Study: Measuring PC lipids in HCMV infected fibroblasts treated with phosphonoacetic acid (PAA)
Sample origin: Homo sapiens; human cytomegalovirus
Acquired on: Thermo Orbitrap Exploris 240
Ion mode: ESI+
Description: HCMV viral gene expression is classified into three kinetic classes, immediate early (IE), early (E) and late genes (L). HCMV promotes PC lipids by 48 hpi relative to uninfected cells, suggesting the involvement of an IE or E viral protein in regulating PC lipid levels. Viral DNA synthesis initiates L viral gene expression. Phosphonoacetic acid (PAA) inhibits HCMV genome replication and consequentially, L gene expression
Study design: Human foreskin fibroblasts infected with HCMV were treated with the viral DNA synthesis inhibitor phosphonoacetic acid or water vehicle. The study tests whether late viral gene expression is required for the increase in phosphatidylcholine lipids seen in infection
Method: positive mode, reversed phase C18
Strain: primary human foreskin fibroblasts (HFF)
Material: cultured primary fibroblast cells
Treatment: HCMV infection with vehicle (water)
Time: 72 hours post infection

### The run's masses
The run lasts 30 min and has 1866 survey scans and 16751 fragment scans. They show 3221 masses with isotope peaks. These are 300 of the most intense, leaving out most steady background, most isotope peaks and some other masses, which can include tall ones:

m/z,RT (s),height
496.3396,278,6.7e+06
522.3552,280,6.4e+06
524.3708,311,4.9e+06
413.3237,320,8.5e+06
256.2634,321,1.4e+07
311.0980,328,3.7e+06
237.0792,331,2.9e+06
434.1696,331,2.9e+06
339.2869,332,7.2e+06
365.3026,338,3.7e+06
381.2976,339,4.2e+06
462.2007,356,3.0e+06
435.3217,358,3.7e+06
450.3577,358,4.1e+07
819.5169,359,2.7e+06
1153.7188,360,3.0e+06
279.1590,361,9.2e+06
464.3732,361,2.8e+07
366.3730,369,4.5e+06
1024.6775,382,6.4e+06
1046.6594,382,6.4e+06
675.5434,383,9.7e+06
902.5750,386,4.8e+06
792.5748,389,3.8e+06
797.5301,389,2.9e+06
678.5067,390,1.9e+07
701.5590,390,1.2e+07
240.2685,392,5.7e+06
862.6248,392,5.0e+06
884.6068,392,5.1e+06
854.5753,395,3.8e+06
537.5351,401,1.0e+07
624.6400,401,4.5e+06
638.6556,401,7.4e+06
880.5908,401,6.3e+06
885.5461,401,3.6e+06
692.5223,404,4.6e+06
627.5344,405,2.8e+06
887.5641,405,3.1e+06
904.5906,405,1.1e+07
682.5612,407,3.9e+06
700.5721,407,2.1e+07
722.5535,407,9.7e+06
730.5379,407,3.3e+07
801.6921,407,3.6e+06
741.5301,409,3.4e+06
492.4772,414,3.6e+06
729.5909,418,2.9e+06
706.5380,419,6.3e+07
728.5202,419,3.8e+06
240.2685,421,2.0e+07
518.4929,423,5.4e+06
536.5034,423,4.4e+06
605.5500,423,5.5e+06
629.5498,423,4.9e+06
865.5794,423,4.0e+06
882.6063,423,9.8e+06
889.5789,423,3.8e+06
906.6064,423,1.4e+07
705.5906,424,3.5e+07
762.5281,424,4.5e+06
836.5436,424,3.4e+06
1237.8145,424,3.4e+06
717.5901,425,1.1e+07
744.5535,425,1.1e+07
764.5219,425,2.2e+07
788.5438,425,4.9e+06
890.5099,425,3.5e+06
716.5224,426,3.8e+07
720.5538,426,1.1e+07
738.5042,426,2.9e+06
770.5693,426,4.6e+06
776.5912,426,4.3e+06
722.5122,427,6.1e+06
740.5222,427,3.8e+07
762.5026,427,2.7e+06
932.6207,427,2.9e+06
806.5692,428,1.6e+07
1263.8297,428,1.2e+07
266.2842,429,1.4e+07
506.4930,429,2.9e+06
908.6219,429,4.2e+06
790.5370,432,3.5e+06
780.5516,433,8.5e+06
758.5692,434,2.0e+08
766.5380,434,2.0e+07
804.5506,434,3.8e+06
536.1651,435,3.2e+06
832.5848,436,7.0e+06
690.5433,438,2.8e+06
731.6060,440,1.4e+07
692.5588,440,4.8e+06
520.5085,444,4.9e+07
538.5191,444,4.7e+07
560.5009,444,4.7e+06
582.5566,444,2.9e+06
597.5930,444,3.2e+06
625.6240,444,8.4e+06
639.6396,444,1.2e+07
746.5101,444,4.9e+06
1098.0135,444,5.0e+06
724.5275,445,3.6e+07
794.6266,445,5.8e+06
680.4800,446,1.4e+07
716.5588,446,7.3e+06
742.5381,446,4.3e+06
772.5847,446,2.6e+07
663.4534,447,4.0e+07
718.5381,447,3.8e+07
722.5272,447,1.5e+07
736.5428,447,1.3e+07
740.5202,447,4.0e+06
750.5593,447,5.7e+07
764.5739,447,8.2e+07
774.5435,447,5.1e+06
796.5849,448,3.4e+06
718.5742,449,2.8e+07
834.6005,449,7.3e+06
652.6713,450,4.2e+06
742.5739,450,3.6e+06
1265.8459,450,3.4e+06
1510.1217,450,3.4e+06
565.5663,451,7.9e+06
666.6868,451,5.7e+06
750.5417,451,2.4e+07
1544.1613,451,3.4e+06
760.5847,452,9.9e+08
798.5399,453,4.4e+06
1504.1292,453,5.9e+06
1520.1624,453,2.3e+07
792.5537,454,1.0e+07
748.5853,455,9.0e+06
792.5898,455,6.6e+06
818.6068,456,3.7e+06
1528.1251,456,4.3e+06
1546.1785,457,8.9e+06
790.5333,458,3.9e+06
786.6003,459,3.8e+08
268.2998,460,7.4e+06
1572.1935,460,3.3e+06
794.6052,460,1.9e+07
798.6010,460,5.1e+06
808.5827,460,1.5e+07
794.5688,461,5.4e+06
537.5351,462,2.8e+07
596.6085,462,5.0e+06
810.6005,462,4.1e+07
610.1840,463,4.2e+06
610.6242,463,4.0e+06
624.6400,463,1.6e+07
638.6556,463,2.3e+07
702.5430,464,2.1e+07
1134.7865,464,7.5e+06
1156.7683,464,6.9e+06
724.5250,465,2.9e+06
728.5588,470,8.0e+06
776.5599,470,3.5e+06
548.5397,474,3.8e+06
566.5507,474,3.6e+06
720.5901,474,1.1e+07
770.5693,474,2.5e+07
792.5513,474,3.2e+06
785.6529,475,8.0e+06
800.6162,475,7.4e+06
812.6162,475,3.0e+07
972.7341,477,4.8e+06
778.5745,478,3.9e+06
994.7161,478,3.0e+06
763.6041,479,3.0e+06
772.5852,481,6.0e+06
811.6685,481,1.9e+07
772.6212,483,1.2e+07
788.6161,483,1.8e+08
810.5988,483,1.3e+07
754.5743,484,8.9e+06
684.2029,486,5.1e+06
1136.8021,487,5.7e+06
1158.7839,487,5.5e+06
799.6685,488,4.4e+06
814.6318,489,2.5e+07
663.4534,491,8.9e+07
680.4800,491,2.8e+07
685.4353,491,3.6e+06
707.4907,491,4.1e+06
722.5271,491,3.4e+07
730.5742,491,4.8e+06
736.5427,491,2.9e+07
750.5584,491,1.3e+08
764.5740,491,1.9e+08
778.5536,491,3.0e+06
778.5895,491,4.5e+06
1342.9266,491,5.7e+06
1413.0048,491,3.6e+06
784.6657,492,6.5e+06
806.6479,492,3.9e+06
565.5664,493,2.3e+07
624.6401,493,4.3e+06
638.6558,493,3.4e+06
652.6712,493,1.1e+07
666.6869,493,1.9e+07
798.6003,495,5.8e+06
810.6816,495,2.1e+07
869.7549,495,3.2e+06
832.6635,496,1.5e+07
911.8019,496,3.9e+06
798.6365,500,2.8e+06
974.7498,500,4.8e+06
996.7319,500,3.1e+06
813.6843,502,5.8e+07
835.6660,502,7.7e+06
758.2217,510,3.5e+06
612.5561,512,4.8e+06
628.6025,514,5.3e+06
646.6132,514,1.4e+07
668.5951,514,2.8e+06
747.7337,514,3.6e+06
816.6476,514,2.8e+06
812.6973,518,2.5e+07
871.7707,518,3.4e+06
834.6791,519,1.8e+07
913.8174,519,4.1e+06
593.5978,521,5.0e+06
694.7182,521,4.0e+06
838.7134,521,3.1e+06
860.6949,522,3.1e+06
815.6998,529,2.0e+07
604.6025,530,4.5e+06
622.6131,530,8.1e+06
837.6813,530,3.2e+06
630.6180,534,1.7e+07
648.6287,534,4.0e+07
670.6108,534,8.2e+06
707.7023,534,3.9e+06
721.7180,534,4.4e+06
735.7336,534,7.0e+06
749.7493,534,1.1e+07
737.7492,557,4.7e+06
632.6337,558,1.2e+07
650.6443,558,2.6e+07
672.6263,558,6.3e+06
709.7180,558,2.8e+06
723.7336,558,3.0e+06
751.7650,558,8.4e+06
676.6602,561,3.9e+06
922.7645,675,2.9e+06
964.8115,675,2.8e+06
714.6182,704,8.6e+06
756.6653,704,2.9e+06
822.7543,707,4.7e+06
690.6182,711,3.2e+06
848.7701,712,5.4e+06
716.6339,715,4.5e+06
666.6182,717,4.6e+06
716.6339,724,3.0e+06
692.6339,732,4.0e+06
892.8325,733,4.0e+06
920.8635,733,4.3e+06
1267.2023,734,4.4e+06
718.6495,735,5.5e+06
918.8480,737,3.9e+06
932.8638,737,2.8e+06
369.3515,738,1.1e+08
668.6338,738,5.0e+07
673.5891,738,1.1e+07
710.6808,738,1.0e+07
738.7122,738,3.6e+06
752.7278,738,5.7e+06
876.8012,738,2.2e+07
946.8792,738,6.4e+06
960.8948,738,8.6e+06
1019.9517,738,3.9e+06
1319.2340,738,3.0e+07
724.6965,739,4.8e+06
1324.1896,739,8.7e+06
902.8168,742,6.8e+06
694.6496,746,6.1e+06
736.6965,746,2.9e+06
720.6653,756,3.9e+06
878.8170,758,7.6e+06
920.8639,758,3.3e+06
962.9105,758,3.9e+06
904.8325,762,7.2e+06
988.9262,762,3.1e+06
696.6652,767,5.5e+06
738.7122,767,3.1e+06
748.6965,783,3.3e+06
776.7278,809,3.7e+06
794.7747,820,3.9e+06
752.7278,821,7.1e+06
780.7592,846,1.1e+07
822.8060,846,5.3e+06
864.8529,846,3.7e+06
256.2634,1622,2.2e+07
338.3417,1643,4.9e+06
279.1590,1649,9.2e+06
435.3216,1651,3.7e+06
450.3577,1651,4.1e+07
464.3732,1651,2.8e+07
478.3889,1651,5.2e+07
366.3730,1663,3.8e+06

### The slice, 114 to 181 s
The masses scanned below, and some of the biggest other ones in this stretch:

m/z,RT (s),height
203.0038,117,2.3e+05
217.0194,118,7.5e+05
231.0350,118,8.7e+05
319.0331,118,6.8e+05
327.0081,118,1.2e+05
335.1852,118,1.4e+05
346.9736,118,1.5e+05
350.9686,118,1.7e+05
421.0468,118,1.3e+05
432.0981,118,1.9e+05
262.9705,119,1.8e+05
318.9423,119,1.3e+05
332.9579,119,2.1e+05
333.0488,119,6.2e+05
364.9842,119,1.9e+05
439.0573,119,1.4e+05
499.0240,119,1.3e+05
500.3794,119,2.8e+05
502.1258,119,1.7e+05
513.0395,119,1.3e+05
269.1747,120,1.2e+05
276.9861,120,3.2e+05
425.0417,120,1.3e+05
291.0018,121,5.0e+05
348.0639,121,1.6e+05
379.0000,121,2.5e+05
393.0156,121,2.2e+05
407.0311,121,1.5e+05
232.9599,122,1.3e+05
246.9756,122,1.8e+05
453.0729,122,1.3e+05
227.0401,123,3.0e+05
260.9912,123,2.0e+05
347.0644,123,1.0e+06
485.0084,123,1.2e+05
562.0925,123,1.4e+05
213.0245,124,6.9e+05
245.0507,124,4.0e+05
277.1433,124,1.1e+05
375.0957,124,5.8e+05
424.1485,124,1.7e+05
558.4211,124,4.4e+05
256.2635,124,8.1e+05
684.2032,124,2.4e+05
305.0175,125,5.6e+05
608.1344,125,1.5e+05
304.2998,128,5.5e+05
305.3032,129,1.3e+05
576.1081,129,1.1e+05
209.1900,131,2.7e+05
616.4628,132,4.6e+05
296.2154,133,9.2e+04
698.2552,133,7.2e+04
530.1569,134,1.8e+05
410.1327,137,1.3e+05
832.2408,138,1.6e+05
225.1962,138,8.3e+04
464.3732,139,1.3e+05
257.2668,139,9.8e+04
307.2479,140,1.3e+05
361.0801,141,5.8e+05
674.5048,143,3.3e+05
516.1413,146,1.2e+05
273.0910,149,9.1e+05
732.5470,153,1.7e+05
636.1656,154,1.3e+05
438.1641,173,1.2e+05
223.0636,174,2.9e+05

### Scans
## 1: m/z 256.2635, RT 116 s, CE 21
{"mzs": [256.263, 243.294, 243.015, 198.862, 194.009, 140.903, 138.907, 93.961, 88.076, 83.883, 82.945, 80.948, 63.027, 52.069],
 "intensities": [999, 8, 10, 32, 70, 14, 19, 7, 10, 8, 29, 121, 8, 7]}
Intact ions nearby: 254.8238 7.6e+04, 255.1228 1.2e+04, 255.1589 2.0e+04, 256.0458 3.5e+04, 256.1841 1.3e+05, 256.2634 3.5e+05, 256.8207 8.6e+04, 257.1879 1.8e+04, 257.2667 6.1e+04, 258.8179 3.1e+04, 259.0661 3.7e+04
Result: Ion formula probably C16H34NO+. Another ion of the same compound would help confirm this.

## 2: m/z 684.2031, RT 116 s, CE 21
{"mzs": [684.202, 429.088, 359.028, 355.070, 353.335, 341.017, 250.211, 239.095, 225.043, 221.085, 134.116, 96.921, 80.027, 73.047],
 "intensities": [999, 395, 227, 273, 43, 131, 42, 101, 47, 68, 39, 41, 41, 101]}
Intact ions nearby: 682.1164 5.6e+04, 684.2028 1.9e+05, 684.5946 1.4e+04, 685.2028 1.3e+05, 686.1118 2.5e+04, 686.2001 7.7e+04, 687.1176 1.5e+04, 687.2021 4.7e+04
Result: Likely siloxane background ion. Confidence 0.95.

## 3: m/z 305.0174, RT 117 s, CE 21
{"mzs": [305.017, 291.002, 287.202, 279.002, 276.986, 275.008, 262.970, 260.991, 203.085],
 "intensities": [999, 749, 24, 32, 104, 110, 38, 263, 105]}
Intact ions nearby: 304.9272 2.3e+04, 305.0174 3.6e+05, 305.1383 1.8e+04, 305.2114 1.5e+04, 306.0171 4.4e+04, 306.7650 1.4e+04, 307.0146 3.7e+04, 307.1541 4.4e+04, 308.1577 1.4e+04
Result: Likely metal adduct ion. Confidence 0.82.

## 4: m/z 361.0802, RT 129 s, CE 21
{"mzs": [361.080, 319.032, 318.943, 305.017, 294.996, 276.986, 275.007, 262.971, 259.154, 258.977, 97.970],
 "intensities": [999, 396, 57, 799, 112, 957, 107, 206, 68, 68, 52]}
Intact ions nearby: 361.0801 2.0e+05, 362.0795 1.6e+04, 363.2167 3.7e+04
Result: Likely metal adduct ion. Confidence 0.75.

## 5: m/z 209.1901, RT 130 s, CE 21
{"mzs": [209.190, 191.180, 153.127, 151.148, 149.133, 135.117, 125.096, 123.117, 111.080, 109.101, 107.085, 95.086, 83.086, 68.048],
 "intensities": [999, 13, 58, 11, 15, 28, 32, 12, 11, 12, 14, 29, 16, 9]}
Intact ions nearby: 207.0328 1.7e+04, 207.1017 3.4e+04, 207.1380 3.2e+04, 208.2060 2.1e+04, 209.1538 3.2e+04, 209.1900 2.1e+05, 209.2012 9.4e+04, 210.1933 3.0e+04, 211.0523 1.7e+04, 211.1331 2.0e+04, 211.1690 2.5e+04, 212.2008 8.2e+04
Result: The ion is C14H25O+. Confidence 1.00.
Peak assignments: 209.190 = precursor | 191.180 = C14H23+ | 153.127 = C10H17O+ | 151.148 = C11H19+ | 149.133 = C11H17+ | 135.117 = C10H15+ | 125.096 = C8H13O+ | 123.117 = C9H15+ | 111.080 = C7H11O+ | 109.101 = C8H13+ | 107.085 = C8H11+ | 95.086 = C7H11+ | 83.086 = C6H11+

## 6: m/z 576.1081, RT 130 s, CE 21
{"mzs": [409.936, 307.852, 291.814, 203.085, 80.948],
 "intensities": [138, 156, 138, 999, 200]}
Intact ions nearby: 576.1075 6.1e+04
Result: Likely inorganic or metal-containing ion. Confidence 0.65.

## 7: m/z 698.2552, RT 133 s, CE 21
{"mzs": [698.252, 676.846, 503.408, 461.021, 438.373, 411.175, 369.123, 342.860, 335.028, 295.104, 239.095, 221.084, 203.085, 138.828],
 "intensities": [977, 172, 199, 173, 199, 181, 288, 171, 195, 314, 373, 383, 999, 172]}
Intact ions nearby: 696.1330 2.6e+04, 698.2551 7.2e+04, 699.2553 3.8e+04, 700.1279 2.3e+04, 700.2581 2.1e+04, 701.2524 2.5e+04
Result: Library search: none. Candidate ion formulas, none certain: C34H40N3O13+, score 0.10.

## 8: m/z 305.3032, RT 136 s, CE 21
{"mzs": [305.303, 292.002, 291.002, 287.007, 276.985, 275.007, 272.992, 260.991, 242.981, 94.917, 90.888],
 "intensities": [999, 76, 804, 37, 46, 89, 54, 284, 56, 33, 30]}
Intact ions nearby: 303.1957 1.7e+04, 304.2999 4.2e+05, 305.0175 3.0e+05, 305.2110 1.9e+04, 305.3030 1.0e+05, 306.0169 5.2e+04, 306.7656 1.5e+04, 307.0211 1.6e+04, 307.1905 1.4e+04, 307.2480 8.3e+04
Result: The ion is C21H38N+. The selected precursor is its M+1 isotope peak. The spectrum may be mixed.

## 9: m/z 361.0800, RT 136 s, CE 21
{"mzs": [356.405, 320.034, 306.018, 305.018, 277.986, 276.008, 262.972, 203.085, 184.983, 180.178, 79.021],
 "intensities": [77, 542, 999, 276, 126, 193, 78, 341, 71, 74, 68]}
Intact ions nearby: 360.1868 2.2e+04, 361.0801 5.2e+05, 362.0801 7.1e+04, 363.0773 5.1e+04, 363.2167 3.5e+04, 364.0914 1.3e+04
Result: Likely metal adduct ion. A better scan would help confirm this. Confidence 0.74.

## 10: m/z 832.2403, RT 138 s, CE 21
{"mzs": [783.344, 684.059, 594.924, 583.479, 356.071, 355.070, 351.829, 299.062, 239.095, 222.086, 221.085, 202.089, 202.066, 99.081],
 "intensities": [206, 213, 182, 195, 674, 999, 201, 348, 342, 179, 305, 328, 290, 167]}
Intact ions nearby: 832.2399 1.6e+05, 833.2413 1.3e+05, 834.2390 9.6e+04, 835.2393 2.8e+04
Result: Likely siloxane background ion. A better scan would help confirm this. Confidence 0.93.

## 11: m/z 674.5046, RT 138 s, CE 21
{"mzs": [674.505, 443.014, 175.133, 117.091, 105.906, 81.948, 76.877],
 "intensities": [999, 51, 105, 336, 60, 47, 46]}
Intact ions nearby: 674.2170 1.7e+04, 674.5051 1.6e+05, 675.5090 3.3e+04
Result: [M+NH4]+ of C33H68O12; a weak lead is PPG (11), CC(O)COC(C)COC(C)COC(C)COC(C)COC(C)COC(C)COC(C)COC(C)COC(C)COC(C)CO or something close to it. Confidence 0.57. Class: Organooxygen compounds. A better scan would help confirm this.
Structure candidates for C33H68O12 [M+NH4]+, most likely first: PPG (11), CC(O)COC(C)COC(C)COC(C)COC(C)COC(C)COC(C)COC(C)COC(C)COC(C)COC(C)CO (0.32) | not listed (0.68)
Peak assignments: 674.505 = precursor | 175.133 = C9H19O3+ | 117.091 = C6H13O2+

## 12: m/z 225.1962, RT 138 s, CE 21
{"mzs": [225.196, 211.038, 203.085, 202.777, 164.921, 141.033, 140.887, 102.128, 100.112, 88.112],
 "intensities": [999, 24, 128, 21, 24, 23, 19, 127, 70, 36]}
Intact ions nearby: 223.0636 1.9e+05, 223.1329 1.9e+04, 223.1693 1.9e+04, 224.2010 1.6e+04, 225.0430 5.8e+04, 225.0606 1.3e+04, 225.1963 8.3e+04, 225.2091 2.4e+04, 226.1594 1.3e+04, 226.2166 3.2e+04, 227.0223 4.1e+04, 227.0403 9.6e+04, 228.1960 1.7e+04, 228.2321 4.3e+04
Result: The ion is C13H25N2O+. A better scan would help confirm this. The spectrum may be mixed.

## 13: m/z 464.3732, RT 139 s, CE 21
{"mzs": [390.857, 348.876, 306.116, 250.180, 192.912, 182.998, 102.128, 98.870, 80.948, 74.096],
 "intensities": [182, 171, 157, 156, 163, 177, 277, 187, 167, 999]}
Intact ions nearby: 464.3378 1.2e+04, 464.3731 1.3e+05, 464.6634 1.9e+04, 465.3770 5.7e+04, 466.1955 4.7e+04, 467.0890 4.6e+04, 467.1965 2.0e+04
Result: Ion formula probably C28H50NO4+. Confidence 0.51.
Peak assignments: 250.180 = C15H24NO2+ | 102.128 = C6H16N+ | 74.096 = C4H12N+

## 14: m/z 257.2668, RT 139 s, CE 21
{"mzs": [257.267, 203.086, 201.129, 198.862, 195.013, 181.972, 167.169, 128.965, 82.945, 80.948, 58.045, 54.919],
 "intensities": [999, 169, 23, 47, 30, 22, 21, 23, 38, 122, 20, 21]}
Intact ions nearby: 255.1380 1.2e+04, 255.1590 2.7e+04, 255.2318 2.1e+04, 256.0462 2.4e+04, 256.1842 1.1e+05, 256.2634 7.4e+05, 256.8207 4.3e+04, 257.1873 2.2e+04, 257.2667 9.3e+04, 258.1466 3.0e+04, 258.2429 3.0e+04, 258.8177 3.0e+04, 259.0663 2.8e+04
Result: Likely inorganic or metal-containing ion. A better scan would help confirm this. Confidence 0.78.

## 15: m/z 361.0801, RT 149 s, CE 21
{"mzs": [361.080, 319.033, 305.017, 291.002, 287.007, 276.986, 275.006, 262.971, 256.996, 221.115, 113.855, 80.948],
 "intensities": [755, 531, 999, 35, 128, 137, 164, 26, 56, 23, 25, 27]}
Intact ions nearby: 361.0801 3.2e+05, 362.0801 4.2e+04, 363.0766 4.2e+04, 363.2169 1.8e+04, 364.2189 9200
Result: Likely metal adduct ion. Confidence 0.75.

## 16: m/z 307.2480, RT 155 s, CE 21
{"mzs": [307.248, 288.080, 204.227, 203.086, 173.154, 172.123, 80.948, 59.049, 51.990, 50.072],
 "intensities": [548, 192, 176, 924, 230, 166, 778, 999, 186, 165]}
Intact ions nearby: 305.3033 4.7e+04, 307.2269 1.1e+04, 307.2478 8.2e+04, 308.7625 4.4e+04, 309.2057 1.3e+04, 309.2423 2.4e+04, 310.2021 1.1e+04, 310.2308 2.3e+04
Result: The ion is C16H35O5+. A better scan would help confirm this. Some main peaks are unassigned, so the spectrum may be mixed.

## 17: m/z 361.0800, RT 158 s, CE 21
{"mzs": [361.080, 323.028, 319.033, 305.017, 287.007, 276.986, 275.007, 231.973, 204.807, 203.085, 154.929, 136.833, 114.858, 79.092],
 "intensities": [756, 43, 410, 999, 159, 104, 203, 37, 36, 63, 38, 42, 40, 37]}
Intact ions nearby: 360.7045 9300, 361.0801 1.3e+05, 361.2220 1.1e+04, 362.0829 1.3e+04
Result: Likely metal adduct ion. Confidence 0.75.

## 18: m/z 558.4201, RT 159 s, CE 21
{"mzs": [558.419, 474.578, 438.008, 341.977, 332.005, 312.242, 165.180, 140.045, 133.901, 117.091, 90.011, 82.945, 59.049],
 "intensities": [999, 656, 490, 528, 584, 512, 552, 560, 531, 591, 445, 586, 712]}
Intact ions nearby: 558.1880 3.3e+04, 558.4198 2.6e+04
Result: The ion is C27H60NO10+. A better scan would help confirm this. Some main peaks are unassigned, so the spectrum may be mixed. The spectrum may be mixed.

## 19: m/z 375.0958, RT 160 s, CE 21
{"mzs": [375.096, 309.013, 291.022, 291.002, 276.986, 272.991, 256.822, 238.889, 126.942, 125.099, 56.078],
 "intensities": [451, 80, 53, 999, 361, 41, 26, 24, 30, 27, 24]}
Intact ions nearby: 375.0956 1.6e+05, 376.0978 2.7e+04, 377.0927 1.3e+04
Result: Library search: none. Candidate ion formulas, none certain: C20H24BrO2+, score 0.15.

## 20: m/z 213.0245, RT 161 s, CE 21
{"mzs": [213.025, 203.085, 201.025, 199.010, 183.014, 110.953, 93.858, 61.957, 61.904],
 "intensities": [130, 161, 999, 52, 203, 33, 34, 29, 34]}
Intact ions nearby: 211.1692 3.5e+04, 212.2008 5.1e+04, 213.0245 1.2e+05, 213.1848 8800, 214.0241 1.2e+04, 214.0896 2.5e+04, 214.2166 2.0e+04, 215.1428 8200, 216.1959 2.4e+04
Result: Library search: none. Candidate ion formulas, none certain: C6H13O4S2+, score 0.38. Neutral losses: CH2O to 183.014.

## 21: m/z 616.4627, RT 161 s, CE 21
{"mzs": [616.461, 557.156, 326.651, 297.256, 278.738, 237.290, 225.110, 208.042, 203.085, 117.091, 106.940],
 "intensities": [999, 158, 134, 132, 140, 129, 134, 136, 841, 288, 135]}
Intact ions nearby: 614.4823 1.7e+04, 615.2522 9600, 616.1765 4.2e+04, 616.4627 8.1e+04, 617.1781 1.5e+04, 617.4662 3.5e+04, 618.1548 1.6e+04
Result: [M+NH4]+ of C30H62O11; probably PPG (10), CC(O)COC(C)COC(C)COC(C)COC(C)COC(C)COC(C)COC(C)COC(C)COC(C)CO or a near isomer. Confidence 0.76. Class: Organooxygen compounds. A better scan would help confirm this.
Structure candidates for C30H62O11 [M+NH4]+, most likely first: PPG (10), CC(O)COC(C)COC(C)COC(C)COC(C)COC(C)COC(C)COC(C)COC(C)COC(C)CO (0.38) | not listed (0.62)
Peak assignments: 616.461 = precursor | 203.085 = C16H11+ | 117.091 = C6H13O2+

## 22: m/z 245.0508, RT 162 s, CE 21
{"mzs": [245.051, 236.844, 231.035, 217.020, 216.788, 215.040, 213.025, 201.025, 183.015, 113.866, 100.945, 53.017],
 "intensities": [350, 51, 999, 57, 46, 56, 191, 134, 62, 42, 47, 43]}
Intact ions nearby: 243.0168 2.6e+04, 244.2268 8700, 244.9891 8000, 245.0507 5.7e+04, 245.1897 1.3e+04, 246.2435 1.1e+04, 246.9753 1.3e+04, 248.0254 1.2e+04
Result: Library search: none. Candidate ion formulas, none certain: C10H14ClN2OS+, score 0.77. If right, neutral C10H13ClN2OS, [M+H]+. Assuming C10H14ClN2OS+: assigned ions: 231.035 C9H12ClN2OS+, 217.020 C8H10ClN2OS+, 215.040 C9H12ClN2S+, 213.025 C9H10ClN2S+, 201.025 C8H10ClN2S+. Neutral losses: CH4O to 213.025.

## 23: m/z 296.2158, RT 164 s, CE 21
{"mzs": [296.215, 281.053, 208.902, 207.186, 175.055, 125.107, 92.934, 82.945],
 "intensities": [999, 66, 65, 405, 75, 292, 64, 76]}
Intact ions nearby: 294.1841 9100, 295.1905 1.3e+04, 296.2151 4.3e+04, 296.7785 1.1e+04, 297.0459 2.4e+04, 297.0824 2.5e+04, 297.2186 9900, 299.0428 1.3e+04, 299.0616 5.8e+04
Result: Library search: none. Candidate ion formulas, none certain: C16H30N3S+, score 0.16.

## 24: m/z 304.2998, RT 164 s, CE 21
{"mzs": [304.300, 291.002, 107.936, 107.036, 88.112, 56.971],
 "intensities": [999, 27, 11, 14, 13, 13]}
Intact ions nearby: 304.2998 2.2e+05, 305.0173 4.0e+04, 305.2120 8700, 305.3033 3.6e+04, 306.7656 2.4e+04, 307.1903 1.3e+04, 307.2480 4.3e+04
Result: Ion formula probably C21H38N+.

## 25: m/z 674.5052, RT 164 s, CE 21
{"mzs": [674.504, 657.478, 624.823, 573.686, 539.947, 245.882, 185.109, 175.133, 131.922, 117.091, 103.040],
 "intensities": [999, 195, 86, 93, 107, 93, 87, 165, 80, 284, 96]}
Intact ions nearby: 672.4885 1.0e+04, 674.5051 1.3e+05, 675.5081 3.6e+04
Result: Likely PPG (11), CC(O)COC(C)COC(C)COC(C)COC(C)COC(C)COC(C)COC(C)COC(C)COC(C)COC(C)CO (C33H68O12, [M+NH4]+). A better scan would help confirm this. Confidence 0.76.
Structure candidates for C33H68O12 [M+NH4]+, most likely first: PPG (11), CC(O)COC(C)COC(C)COC(C)COC(C)COC(C)COC(C)COC(C)COC(C)COC(C)COC(C)CO (0.76) | not listed (0.24)
Peak assignments: 674.504 = precursor | 657.478 = C33H69O12+ | 175.133 = C9H19O3+ | 117.091 = C6H13O2+ | 103.040 = C4H7O3+

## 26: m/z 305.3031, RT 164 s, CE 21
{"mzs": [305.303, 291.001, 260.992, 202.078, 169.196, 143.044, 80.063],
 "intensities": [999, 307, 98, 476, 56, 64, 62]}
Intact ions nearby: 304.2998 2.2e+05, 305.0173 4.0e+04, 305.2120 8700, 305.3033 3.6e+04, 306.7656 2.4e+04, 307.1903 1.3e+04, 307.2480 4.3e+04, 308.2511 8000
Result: The ion is C21H38N+. The selected precursor is its M+1 isotope peak. The spectrum may be mixed.

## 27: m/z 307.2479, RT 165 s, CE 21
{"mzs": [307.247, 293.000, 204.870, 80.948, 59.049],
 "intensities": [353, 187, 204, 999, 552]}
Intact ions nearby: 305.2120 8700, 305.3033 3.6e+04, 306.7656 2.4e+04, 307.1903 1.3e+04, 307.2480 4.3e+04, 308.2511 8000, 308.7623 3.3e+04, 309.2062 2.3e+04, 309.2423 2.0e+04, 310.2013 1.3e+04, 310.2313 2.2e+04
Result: The ion is C16H35O5+. A better scan would help confirm this. Some main peaks are unassigned, so the spectrum may be mixed.

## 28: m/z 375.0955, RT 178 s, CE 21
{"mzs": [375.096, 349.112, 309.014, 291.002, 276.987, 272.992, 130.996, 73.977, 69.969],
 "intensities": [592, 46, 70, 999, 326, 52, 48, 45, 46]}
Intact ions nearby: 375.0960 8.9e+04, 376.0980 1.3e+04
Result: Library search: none. Candidate ion formulas, none certain: C20H24BrO2+, score 0.12.

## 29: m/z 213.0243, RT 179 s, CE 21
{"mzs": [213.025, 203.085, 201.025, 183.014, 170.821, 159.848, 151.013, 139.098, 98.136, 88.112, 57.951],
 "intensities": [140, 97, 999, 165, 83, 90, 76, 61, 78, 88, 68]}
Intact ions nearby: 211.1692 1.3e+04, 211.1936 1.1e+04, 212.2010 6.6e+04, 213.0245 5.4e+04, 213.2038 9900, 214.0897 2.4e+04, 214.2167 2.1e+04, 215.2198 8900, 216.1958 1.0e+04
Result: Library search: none. Candidate ion formulas, none certain: C6H13O4S2+, score 0.13. Neutral losses: CH2O to 183.014.

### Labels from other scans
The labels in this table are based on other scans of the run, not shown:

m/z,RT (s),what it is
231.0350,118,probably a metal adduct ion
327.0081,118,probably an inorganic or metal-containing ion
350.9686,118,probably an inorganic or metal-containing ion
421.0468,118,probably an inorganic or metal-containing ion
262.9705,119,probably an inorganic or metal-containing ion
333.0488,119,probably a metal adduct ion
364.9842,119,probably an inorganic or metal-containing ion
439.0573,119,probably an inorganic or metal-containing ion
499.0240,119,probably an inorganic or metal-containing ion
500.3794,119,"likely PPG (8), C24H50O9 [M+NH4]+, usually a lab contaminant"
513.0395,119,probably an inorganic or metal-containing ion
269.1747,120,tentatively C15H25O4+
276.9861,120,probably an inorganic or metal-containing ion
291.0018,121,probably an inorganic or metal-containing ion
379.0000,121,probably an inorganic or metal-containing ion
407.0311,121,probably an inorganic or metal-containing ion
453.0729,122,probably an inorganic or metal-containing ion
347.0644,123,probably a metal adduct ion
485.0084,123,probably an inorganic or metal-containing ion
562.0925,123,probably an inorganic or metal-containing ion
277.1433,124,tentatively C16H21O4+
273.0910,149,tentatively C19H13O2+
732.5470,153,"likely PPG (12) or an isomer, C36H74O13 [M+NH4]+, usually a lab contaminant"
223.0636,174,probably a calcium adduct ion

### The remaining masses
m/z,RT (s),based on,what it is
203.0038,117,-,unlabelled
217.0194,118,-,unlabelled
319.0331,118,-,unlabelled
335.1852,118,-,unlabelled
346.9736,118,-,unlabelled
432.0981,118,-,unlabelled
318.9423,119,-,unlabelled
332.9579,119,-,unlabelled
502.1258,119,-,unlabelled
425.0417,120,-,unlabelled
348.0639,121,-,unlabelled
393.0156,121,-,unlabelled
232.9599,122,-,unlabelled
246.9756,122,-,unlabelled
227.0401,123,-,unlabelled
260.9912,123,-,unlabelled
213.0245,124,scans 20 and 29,unlabelled
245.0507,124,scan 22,unlabelled
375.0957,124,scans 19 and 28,unlabelled
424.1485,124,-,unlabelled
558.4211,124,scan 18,probably C27H60NO10+ (the spectrum may be mixed)
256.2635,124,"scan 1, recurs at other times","tentatively C16H34NO+ (perhaps background, or a peak's tail)"
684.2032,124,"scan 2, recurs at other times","probably a siloxane background ion (perhaps background, or a peak's tail)"
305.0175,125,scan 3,probably a metal adduct ion
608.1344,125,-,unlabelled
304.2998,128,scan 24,tentatively C21H38N+
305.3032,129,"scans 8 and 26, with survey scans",probably an isotope peak of 304.2998
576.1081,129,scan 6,probably an inorganic or metal-containing ion
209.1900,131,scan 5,C14H25O+
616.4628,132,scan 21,"likely PPG (10) or an isomer, C30H62O11 [M+NH4]+, usually a lab contaminant"
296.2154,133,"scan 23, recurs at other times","unlabelled (perhaps background, or a peak's tail)"
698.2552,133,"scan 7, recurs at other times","unlabelled (perhaps background, or a peak's tail)"
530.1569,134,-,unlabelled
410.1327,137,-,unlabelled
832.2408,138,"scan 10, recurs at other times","probably a siloxane background ion (perhaps background, or a peak's tail)"
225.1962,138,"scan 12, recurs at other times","probably C13H25N2O+ (the spectrum may be mixed) (perhaps background, or a peak's tail)"
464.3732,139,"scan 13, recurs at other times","tentatively C28H50NO4+ (perhaps background, or a peak's tail)"
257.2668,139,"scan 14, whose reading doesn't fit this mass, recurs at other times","unlabelled (perhaps background, or a peak's tail)"
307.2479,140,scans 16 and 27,probably C16H35O5+ (the spectrum may be mixed)
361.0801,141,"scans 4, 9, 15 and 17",probably a metal adduct ion
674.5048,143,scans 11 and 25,"likely PPG (11), C33H68O12 [M+NH4]+, usually a lab contaminant"
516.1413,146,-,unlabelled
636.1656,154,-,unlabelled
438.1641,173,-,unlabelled